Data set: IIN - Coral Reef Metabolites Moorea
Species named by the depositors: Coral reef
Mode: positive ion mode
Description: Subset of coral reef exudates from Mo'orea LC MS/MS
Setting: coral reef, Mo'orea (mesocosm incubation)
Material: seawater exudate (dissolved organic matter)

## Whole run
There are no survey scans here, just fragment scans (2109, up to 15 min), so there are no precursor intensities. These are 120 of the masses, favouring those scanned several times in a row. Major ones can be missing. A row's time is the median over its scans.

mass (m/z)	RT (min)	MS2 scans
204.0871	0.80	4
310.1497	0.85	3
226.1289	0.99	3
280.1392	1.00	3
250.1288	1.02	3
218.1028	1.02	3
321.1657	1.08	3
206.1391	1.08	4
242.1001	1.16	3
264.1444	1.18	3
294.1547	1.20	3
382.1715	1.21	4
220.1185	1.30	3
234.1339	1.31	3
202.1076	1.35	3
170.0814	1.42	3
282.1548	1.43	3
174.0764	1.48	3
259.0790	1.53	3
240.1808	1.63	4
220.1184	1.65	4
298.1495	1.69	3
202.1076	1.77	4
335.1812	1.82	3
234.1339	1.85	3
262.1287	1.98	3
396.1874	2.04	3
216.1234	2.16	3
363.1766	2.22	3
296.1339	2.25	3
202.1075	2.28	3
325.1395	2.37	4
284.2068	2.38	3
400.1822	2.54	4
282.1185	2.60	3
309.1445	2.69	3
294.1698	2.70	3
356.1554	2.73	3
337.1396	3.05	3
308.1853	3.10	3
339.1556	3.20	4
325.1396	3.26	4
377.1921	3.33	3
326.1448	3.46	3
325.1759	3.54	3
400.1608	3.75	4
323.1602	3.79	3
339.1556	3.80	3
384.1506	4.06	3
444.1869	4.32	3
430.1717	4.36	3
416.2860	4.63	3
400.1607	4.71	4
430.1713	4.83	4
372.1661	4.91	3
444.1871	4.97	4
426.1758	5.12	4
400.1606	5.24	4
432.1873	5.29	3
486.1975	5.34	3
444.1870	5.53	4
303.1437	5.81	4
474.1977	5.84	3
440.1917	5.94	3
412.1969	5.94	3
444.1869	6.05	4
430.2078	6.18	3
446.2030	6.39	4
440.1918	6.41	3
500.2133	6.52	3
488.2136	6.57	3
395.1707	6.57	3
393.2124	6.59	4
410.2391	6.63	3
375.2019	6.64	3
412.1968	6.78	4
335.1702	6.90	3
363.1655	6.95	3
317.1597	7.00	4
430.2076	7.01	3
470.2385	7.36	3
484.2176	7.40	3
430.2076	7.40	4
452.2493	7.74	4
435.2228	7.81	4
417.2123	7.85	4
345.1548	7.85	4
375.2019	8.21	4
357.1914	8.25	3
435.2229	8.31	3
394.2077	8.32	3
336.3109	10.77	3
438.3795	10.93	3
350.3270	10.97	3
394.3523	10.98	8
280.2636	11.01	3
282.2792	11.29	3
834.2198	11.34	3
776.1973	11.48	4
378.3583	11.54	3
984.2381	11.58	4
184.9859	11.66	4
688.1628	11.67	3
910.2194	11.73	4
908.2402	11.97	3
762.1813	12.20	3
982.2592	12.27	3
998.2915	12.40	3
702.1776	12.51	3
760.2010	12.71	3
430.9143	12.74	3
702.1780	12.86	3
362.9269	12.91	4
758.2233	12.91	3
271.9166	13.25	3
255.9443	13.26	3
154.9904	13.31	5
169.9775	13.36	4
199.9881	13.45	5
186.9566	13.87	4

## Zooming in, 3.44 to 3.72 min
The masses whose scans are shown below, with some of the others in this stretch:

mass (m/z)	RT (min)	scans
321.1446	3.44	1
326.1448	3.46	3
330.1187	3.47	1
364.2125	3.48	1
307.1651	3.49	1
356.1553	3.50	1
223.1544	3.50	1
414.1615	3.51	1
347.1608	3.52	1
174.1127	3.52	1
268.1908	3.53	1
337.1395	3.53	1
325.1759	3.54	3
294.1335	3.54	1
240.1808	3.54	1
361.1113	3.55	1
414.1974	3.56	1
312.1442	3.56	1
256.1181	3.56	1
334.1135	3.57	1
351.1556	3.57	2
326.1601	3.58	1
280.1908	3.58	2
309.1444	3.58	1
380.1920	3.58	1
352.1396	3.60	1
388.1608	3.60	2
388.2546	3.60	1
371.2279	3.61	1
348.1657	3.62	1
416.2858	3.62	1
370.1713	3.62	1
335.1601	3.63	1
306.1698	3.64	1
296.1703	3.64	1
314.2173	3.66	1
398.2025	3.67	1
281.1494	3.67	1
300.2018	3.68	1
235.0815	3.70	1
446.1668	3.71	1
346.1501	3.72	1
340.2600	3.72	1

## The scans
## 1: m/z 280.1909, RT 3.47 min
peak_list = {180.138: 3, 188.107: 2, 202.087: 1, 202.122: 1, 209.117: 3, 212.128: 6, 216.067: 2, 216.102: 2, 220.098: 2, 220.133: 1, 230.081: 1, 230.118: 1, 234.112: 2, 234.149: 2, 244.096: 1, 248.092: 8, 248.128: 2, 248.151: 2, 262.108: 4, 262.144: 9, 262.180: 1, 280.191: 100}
Ion formula probably C16H26NO3+.

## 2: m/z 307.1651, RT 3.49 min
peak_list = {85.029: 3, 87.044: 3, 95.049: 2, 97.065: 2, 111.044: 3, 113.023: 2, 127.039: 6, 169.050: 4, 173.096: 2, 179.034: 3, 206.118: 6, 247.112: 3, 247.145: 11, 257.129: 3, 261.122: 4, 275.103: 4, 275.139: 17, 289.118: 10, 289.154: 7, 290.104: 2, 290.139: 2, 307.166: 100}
Ion formula probably C16H23N2O4+. (p = 0.54).
Structure candidates for C16H22N2O4 [M+H]+, most likely first: Diatretol, COC1(CC(C)C)NC(=O)C(O)(Cc2ccccc2)NC1=O: 0.13; not listed: 0.87
Annotated peaks: m/z 85.029 C4H5O2+; m/z 87.044 C4H7O2+; m/z 95.049 C6H7O+; m/z 97.065 C6H9O+; m/z 111.044 C6H7O2+ (loss of C10H16N2O2); m/z 113.023 C5H5O3+ (loss of C11H18N2O); m/z 127.039 C6H7O3+ (loss of C10H16N2O); m/z 169.050 C8H9O4+ (loss of C8H14N2); m/z 173.096 C12H13O+ (loss of C4H10N2O3); m/z 179.034 C9H7O4+ (loss of C7H16N2); m/z 206.118 C12H16NO2+ (loss of C4H7NO2); m/z 247.145 C14H19N2O2+ (loss of C2H4O2); m/z 257.129 C15H17N2O2+; m/z 275.139 C15H19N2O3+ (loss of CH4O); m/z 289.154 C16H21N2O3+ (loss of H2O); m/z 290.139 C16H20NO4+ (loss of NH3); m/z 307.166 precursor

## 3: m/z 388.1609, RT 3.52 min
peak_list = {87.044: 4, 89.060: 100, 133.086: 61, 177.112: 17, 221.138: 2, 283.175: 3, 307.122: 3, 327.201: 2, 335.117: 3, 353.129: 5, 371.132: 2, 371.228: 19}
C17H26NO9+; most likely C17H22O9 as [M+NH4]+. No structure assigned. (p = 0.87).
Annotated peaks: m/z 87.044 C4H7O2+; m/z 89.060 C4H9O2+; m/z 133.086 C6H13O3+; m/z 177.112 C8H17O4+

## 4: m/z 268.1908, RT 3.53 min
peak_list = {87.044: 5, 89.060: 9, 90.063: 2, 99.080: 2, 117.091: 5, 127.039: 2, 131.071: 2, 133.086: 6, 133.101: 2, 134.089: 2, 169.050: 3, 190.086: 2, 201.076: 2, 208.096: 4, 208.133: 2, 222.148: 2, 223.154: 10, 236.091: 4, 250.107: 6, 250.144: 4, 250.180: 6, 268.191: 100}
C15H26NO3+; most likely C15H25NO3 as [M+H]+. No structure assigned. (p = 0.78).
Annotated peaks: m/z 87.044 C4H7O2+ (loss of C11H19NO); m/z 99.080 C6H11O+ (loss of C9H15NO2); m/z 117.091 C6H13O2+ (loss of C9H13NO); m/z 127.039 C6H7O3+ (loss of C9H19N); m/z 131.071 C6H11O3+ (loss of C9H15N); m/z 133.101 C10H13+ (loss of C5H13NO3); m/z 208.133 C12H18NO2+ (loss of C3H8O); m/z 222.148 C13H20NO2+ (loss of C2H6O); m/z 250.180 C15H24NO2+ (loss of H2O); m/z 268.191 precursor

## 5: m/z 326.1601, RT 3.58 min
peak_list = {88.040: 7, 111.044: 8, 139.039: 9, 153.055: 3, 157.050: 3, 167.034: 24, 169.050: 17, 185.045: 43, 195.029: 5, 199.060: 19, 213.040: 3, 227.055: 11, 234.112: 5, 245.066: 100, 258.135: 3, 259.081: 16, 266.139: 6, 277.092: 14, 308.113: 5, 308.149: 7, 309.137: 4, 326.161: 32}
Ion formula probably C16H24NO6+.

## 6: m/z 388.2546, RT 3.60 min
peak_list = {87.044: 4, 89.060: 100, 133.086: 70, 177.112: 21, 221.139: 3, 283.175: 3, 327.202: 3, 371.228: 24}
C16H34O9, seen as [M+NH4]+; assigned to Octaethylene glycol, OCCOCCOCCOCCOCCOCCOCCOCCO. (p = 0.91). Likely class: Organooxygen compounds.
Structure candidates for C16H34O9 [M+NH4]+, most likely first: Octaethylene glycol, OCCOCCOCCOCCOCCOCCOCCOCCO: 0.91; not listed: 0.09
Annotated peaks: m/z 87.044 C4H7O2+; m/z 89.060 C4H9O2+; m/z 133.086 C6H13O3+; m/z 177.112 C8H17O4+; m/z 371.228 C16H35O9+ (loss of NH3)

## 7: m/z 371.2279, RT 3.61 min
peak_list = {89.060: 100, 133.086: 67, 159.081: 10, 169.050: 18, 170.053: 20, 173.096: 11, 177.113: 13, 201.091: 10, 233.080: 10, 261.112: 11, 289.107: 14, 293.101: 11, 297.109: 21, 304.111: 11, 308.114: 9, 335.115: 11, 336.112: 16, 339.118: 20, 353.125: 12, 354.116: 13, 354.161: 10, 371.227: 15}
Appears at about the same time as scan 6, and together they fit one molecule, C16H34O9, as [M+NH4]+ there and [M+H]+ here. The ion is then C16H35O9+.
Annotated peaks: m/z 89.060 C4H9O2+; m/z 133.086 C6H13O3+; m/z 159.081 C11H11O+; m/z 169.050 C8H9O4+; m/z 173.096 C12H13O+; m/z 177.113 C8H17O4+ (loss of C8H18O5); m/z 201.091 C13H13O2+; m/z 371.227 precursor

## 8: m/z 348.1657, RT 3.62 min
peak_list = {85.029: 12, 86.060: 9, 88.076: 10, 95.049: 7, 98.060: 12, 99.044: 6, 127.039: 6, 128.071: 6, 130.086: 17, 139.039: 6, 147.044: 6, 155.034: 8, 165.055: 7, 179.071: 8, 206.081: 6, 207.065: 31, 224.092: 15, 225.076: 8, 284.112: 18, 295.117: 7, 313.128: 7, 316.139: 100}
C15H26NO8+; most likely C15H25NO8 as [M+H]+. No structure assigned. (p = 0.71).
Annotated peaks: m/z 85.029 C4H5O2+; m/z 86.060 C4H8NO+; m/z 88.076 C4H10NO+; m/z 95.049 C6H7O+; m/z 98.060 C5H8NO+; m/z 99.044 C5H7O2+; m/z 127.039 C6H7O3+; m/z 128.071 C6H10NO2+; m/z 130.086 C6H12NO2+; m/z 139.039 C7H7O3+; m/z 147.044 C9H7O2+; m/z 155.034 C7H7O4+ (loss of C8H19NO4); m/z 165.055 C9H9O3+; m/z 179.071 C10H11O3+; m/z 284.112 C13H18NO6+; m/z 295.117 C15H19O6+ (loss of 2 H2O + NH3); m/z 313.128 C15H21O7+ (loss of H2O + NH3); m/z 316.139 C14H22NO7+ (loss of CH4O)

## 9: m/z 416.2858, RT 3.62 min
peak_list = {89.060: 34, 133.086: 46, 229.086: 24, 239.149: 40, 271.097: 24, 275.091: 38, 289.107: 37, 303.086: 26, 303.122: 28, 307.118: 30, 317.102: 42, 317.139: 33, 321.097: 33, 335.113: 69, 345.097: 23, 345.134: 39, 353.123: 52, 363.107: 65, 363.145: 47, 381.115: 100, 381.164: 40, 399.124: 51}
Ion formula probably C18H42NO9+. Some main peaks are unassigned, so the spectrum may be mixed.

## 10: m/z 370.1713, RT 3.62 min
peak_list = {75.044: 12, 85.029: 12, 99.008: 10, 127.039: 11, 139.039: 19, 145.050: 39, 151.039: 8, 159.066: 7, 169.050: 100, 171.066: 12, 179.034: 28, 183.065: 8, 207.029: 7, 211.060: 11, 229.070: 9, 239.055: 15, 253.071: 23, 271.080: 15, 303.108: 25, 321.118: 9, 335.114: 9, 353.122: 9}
C14H28NO10+; most likely C14H24O10 as [M+NH4]+. No structure assigned. (p = 0.90).
Annotated peaks: m/z 75.044 C3H7O2+; m/z 85.029 C4H5O2+; m/z 99.008 C4H3O3+; m/z 127.039 C6H7O3+; m/z 139.039 C7H7O3+; m/z 145.050 C6H9O4+; m/z 151.039 C8H7O3+; m/z 159.066 C7H11O4+; m/z 169.050 C8H9O4+; m/z 171.066 C8H11O4+; m/z 179.034 C9H7O4+; m/z 183.065 C9H11O4+; m/z 239.055 C11H11O6+; m/z 253.071 C12H13O6+; m/z 303.108 C13H19O8+; m/z 321.118 C13H21O9+

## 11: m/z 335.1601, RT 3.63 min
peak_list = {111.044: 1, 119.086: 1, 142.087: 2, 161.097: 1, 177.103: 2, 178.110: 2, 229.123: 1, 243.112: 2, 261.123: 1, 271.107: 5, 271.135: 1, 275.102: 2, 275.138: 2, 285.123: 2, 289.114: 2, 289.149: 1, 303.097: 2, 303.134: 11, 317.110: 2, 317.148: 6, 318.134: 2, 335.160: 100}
Ion formula probably C17H23N2O5+. The call may need more than this one scan. (p = 0.61).
Annotated peaks: m/z 111.044 C6H7O2+; m/z 119.086 C9H11+; m/z 142.087 C7H12NO2+ (loss of C10H11NO3); m/z 161.097 C11H13O+ (loss of C6H10N2O4); m/z 177.103 C10H13N2O+ (loss of C7H10O4); m/z 178.110 C10H14N2O+•; m/z 229.123 C15H17O2+ (loss of C2H6N2O3); m/z 261.123 C14H17N2O3+ (loss of C3H6O2); m/z 285.123 C16H17N2O3+; m/z 303.134 C16H19N2O4+ (loss of CH4O); m/z 318.134 C17H20NO5+ (loss of NH3); m/z 335.160 precursor

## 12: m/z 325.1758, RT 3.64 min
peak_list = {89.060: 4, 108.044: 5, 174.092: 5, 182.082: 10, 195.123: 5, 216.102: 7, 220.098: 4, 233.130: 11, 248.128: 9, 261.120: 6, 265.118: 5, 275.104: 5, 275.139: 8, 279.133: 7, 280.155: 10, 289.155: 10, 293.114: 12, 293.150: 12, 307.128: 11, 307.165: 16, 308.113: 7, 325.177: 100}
Ion formula probably C16H25N2O5+. (p = 0.57).
Annotated peaks: m/z 89.060 C4H9O2+; m/z 108.044 C6H6NO+; m/z 174.092 C11H12NO+ (loss of C5H13NO4); m/z 182.082 C9H12NO3+ (loss of C7H13NO2); m/z 195.123 C8H19O5+ (loss of C8H6N2); m/z 216.102 C13H14NO2+; m/z 220.098 C12H14NO3+ (loss of C4H11NO2); m/z 248.128 C14H18NO3+ (loss of C2H7NO2); m/z 265.118 C13H17N2O4+ (loss of C3H8O); m/z 275.139 C15H19N2O3+; m/z 280.155 C15H22NO4+ (loss of CH3NO); m/z 289.155 C16H21N2O3+ (loss of 2 H2O); m/z 293.150 C15H21N2O4+ (loss of CH4O); m/z 307.165 C16H23N2O4+ (loss of H2O); m/z 325.177 precursor

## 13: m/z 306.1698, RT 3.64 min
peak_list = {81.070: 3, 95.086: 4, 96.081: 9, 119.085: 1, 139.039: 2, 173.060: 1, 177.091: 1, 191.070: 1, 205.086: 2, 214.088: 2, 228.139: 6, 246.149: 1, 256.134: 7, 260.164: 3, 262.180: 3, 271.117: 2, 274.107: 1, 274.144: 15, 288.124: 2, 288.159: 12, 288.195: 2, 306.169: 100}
C17H24NO4+; most likely C17H23NO4 as [M+H]+. No structure assigned. (p = 0.87).
Annotated peaks: m/z 81.070 C6H9+; m/z 95.086 C7H11+; m/z 96.081 C6H10N+; m/z 119.085 C9H11+ (loss of C8H13NO4); m/z 139.039 C7H7O3+ (loss of C10H17NO); m/z 173.060 C11H9O2+ (loss of C6H15NO2); m/z 177.091 C11H13O2+ (loss of C6H11NO2); m/z 191.070 C11H11O3+ (loss of C6H13NO); m/z 205.086 C12H13O3+ (loss of C5H11NO); m/z 228.139 C15H18NO+ (loss of C2H6O3); m/z 246.149 C15H20NO2+ (loss of C2H4O2); m/z 256.134 C16H18NO2+; m/z 260.164 C16H22NO2+ (loss of CH2O2); m/z 262.180 C16H24NO2+ (loss of CO2); m/z 274.144 C16H20NO3+ (loss of CH4O); m/z 288.159 C17H22NO3+ (loss of H2O); m/z 306.169 precursor

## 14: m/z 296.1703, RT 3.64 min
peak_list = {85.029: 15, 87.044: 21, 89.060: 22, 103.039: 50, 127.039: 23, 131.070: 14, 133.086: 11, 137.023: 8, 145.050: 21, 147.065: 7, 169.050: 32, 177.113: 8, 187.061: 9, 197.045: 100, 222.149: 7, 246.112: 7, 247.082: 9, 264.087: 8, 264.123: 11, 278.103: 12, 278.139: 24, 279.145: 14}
Ion formula probably C12H26NO7+. This scan alone may not settle the call.

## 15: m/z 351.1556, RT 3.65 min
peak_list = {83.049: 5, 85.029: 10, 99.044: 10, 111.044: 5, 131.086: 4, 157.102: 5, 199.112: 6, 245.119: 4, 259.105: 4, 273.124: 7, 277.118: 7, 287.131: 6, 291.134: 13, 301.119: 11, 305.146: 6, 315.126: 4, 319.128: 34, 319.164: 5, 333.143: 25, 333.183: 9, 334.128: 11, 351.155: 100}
Ion formula probably C17H23N2O6+. This scan alone may not settle the call. (p = 0.77).
Annotated peaks: m/z 83.049 C5H7O+; m/z 85.029 C4H5O2+; m/z 99.044 C5H7O2+; m/z 111.044 C6H7O2+; m/z 131.086 C10H11+; m/z 157.102 C12H13+ (loss of C5H10N2O6); m/z 199.112 C14H15O+ (loss of C3H8N2O5); m/z 259.105 C11H17NO6+•; m/z 273.124 C15H17N2O3+ (loss of C2H6O3); m/z 277.118 C14H17N2O4+ (loss of C3H6O2); m/z 291.134 C15H19N2O4+ (loss of C2H4O2); m/z 301.119 C16H17N2O4+; m/z 319.128 C16H19N2O5+ (loss of CH4O); m/z 334.128 C17H20NO6+ (loss of NH3); m/z 351.155 precursor

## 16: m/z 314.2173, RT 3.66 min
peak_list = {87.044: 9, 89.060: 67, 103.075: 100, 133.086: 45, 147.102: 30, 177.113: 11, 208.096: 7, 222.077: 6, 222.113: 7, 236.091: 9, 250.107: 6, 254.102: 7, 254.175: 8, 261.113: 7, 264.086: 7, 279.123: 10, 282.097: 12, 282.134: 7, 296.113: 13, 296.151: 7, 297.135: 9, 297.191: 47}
C13H32NO7+; most likely C13H28O7 as [M+NH4]+. No structure assigned. (p = 0.98).
Structure candidates for C13H28O7 [M+NH4]+, most likely first: hexaethylene glycol monomethyl ether, COCCOCCOCCOCCOCCOCCO: 0.46; not listed: 0.54
Annotated peaks: m/z 87.044 C4H7O2+; m/z 89.060 C4H9O2+; m/z 103.075 C5H11O2+; m/z 133.086 C6H13O3+; m/z 147.102 C7H15O3+; m/z 297.191 C13H29O7+ (loss of NH3)

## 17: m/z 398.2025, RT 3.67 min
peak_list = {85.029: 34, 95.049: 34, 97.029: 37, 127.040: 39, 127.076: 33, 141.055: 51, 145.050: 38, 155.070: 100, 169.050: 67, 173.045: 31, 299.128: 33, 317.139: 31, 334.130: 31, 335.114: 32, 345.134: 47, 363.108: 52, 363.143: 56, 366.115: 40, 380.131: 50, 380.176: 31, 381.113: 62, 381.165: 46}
Ion formula probably C16H32NO10+. Another ion of the same compound would help confirm this. (p = 0.79).
Annotated peaks: m/z 85.029 C4H5O2+; m/z 95.049 C6H7O+; m/z 97.029 C5H5O2+; m/z 127.076 C7H11O2+; m/z 141.055 C7H9O3+; m/z 145.050 C6H9O4+; m/z 155.070 C8H11O3+; m/z 169.050 C8H9O4+; m/z 173.045 C7H9O5+

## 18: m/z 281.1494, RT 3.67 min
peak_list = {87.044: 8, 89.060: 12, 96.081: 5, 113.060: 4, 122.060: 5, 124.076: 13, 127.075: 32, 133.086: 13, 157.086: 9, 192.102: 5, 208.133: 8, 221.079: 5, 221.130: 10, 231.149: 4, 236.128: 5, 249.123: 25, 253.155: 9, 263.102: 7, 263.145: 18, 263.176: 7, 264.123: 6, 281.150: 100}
Ion formula probably C14H21N2O4+. This scan alone may not settle the call. (p = 0.88).
Annotated peaks: m/z 87.044 C4H7O2+ (loss of C10H14N2O2); m/z 96.081 C6H10N+ (loss of C8H11NO4); m/z 113.060 C6H9O2+ (loss of C8H12N2O2); m/z 122.060 C7H8NO+ (loss of C7H13NO3); m/z 124.076 C7H10NO+ (loss of C7H11NO3); m/z 127.075 C7H11O2+ (loss of C7H10N2O2); m/z 157.086 C8H13O3+ (loss of C6H8N2O); m/z 192.102 C11H14NO2+ (loss of C3H7NO2); m/z 208.133 C12H18NO2+ (loss of C2H3NO2); m/z 236.128 C13H18NO3+ (loss of CH3NO); m/z 249.123 C13H17N2O3+ (loss of CH4O); m/z 253.155 C13H21N2O3+ (loss of CO); m/z 264.123 C14H18NO4+ (loss of NH3); m/z 281.150 precursor

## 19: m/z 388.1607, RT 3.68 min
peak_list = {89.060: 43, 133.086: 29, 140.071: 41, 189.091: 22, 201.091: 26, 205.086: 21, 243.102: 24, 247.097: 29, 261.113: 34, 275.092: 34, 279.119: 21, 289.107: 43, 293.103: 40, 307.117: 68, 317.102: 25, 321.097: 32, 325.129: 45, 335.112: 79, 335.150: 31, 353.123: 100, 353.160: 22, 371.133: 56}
Composition C17H26NO9+; not identified further. (p = 1.00). Likely class: Prenol lipids.
Annotated peaks: m/z 89.060 C4H9O2+; m/z 133.086 C6H13O3+; m/z 189.091 C12H13O2+ (loss of C5H13NO7); m/z 201.091 C13H13O2+; m/z 205.086 C12H13O3+ (loss of C5H13NO6); m/z 243.102 C15H15O3+; m/z 247.097 C14H15O4+; m/z 261.113 C15H17O4+; m/z 275.092 C15H15O5+; m/z 289.107 C16H17O5+; m/z 293.103 C15H17O6+; m/z 307.117 C16H19O6+; m/z 317.102 C17H17O6+; m/z 321.097 C16H17O7+; m/z 325.129 C16H21O7+ (loss of CH5NO2); m/z 335.112 C17H19O7+ (loss of 2 H2O + NH3); m/z 353.123 C17H21O8+ (loss of H2O + NH3); m/z 371.133 C17H23O9+ (loss of NH3)

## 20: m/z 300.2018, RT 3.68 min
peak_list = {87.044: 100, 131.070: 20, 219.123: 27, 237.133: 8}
[M+NH4]+ of C12H26O7; best candidate, uncertain: Hexaethylene glycol, OCCOCCOCCOCCOCCOCCO. (p = 0.61).
Structure candidates for C12H26O7 [M+NH4]+, most likely first: Hexaethylene glycol, OCCOCCOCCOCCOCCOCCO: 0.61; not listed: 0.39
Annotated peaks: m/z 87.044 C4H7O2+; m/z 131.070 C6H11O3+; m/z 219.123 C10H19O5+; m/z 237.133 C10H21O6+

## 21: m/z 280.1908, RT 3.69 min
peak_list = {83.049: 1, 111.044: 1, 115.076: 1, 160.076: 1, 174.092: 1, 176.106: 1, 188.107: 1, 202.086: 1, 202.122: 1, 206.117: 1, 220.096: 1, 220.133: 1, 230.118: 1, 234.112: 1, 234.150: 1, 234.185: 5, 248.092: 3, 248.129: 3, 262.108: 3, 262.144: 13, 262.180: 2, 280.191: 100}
Ion formula probably C16H26NO3+.

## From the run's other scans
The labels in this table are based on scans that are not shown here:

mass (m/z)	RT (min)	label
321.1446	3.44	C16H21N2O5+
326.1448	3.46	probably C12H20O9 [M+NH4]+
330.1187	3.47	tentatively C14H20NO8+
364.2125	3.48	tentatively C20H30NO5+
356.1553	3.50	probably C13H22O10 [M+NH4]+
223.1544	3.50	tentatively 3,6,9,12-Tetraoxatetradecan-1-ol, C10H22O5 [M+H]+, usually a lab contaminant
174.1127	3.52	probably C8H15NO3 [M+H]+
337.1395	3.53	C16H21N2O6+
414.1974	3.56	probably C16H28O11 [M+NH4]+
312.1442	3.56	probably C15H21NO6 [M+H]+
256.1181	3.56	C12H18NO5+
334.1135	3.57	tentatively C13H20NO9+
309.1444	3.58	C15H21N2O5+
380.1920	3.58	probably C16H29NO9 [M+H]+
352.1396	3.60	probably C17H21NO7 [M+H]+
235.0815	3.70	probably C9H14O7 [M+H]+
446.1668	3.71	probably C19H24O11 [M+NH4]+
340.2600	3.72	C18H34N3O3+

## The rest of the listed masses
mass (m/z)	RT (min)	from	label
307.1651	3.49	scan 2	tentatively C16H23N2O4+
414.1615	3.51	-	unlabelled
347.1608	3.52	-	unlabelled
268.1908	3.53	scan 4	probably C15H25NO3 [M+H]+
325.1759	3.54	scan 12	tentatively C16H25N2O5+
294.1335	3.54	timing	probably [M+H-H2O]+ of the molecule that gives 312.1442 (C15H21NO6)
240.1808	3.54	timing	probably [M+NH4]+ of the molecule that gives 223.1544 (tentatively 3,6,9,12-Tetraoxatetradecan-1-ol), usually a lab contaminant
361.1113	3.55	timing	probably [M+Na]+ of the molecule that gives 356.1553 (C13H22O10)
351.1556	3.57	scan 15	tentatively C17H23N2O6+
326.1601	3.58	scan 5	tentatively C16H24NO6+
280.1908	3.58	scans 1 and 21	tentatively C16H26NO3+
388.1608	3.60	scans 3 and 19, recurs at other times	probably C17H22O9 [M+NH4]+ (perhaps background, or a peak's tail)
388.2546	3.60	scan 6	Octaethylene glycol, C16H34O9 [M+NH4]+, usually a lab contaminant
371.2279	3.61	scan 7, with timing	probably [M+H]+ of the molecule that gives 388.2546 (Octaethylene glycol), usually a lab contaminant
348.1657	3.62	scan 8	probably C15H25NO8 [M+H]+
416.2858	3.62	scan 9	tentatively C18H42NO9+ (the spectrum may be mixed), in a PEG-type series, so probably a contaminant
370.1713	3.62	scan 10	probably C14H24O10 [M+NH4]+
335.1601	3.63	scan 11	tentatively C17H23N2O5+
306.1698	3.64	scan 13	probably C17H23NO4 [M+H]+
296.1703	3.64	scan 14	tentatively C12H26NO7+
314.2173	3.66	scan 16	probably C13H28O7 [M+NH4]+
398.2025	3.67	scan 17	tentatively C16H32NO10+
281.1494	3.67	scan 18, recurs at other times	tentatively C14H21N2O4+ (perhaps background, or a peak's tail)
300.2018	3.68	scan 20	tentatively Hexaethylene glycol, C12H26O7 [M+NH4]+, usually a lab contaminant
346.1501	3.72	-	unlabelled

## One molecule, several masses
- At 3.50 min, 2 masses probably come from one molecule, C13H22O10: 356.1553 [M+NH4]+ and 361.1113 [M+Na]+.
- At 3.50 min, 2 masses probably come from one molecule, tentatively 3,6,9,12-Tetraoxatetradecan-1-ol (C10H22O5), usually a lab contaminant: 223.1544 [M+H]+ and 240.1808 [M+NH4]+.
- At 3.56 min, 2 masses probably come from one molecule, C15H21NO6: 312.1442 [M+H]+ and 294.1335 [M+H-H2O]+.
- At 3.60 min, 2 masses probably come from one molecule, Octaethylene glycol (C16H34O9), usually a lab contaminant: 388.2546 [M+NH4]+ and 371.2279 [M+H]+.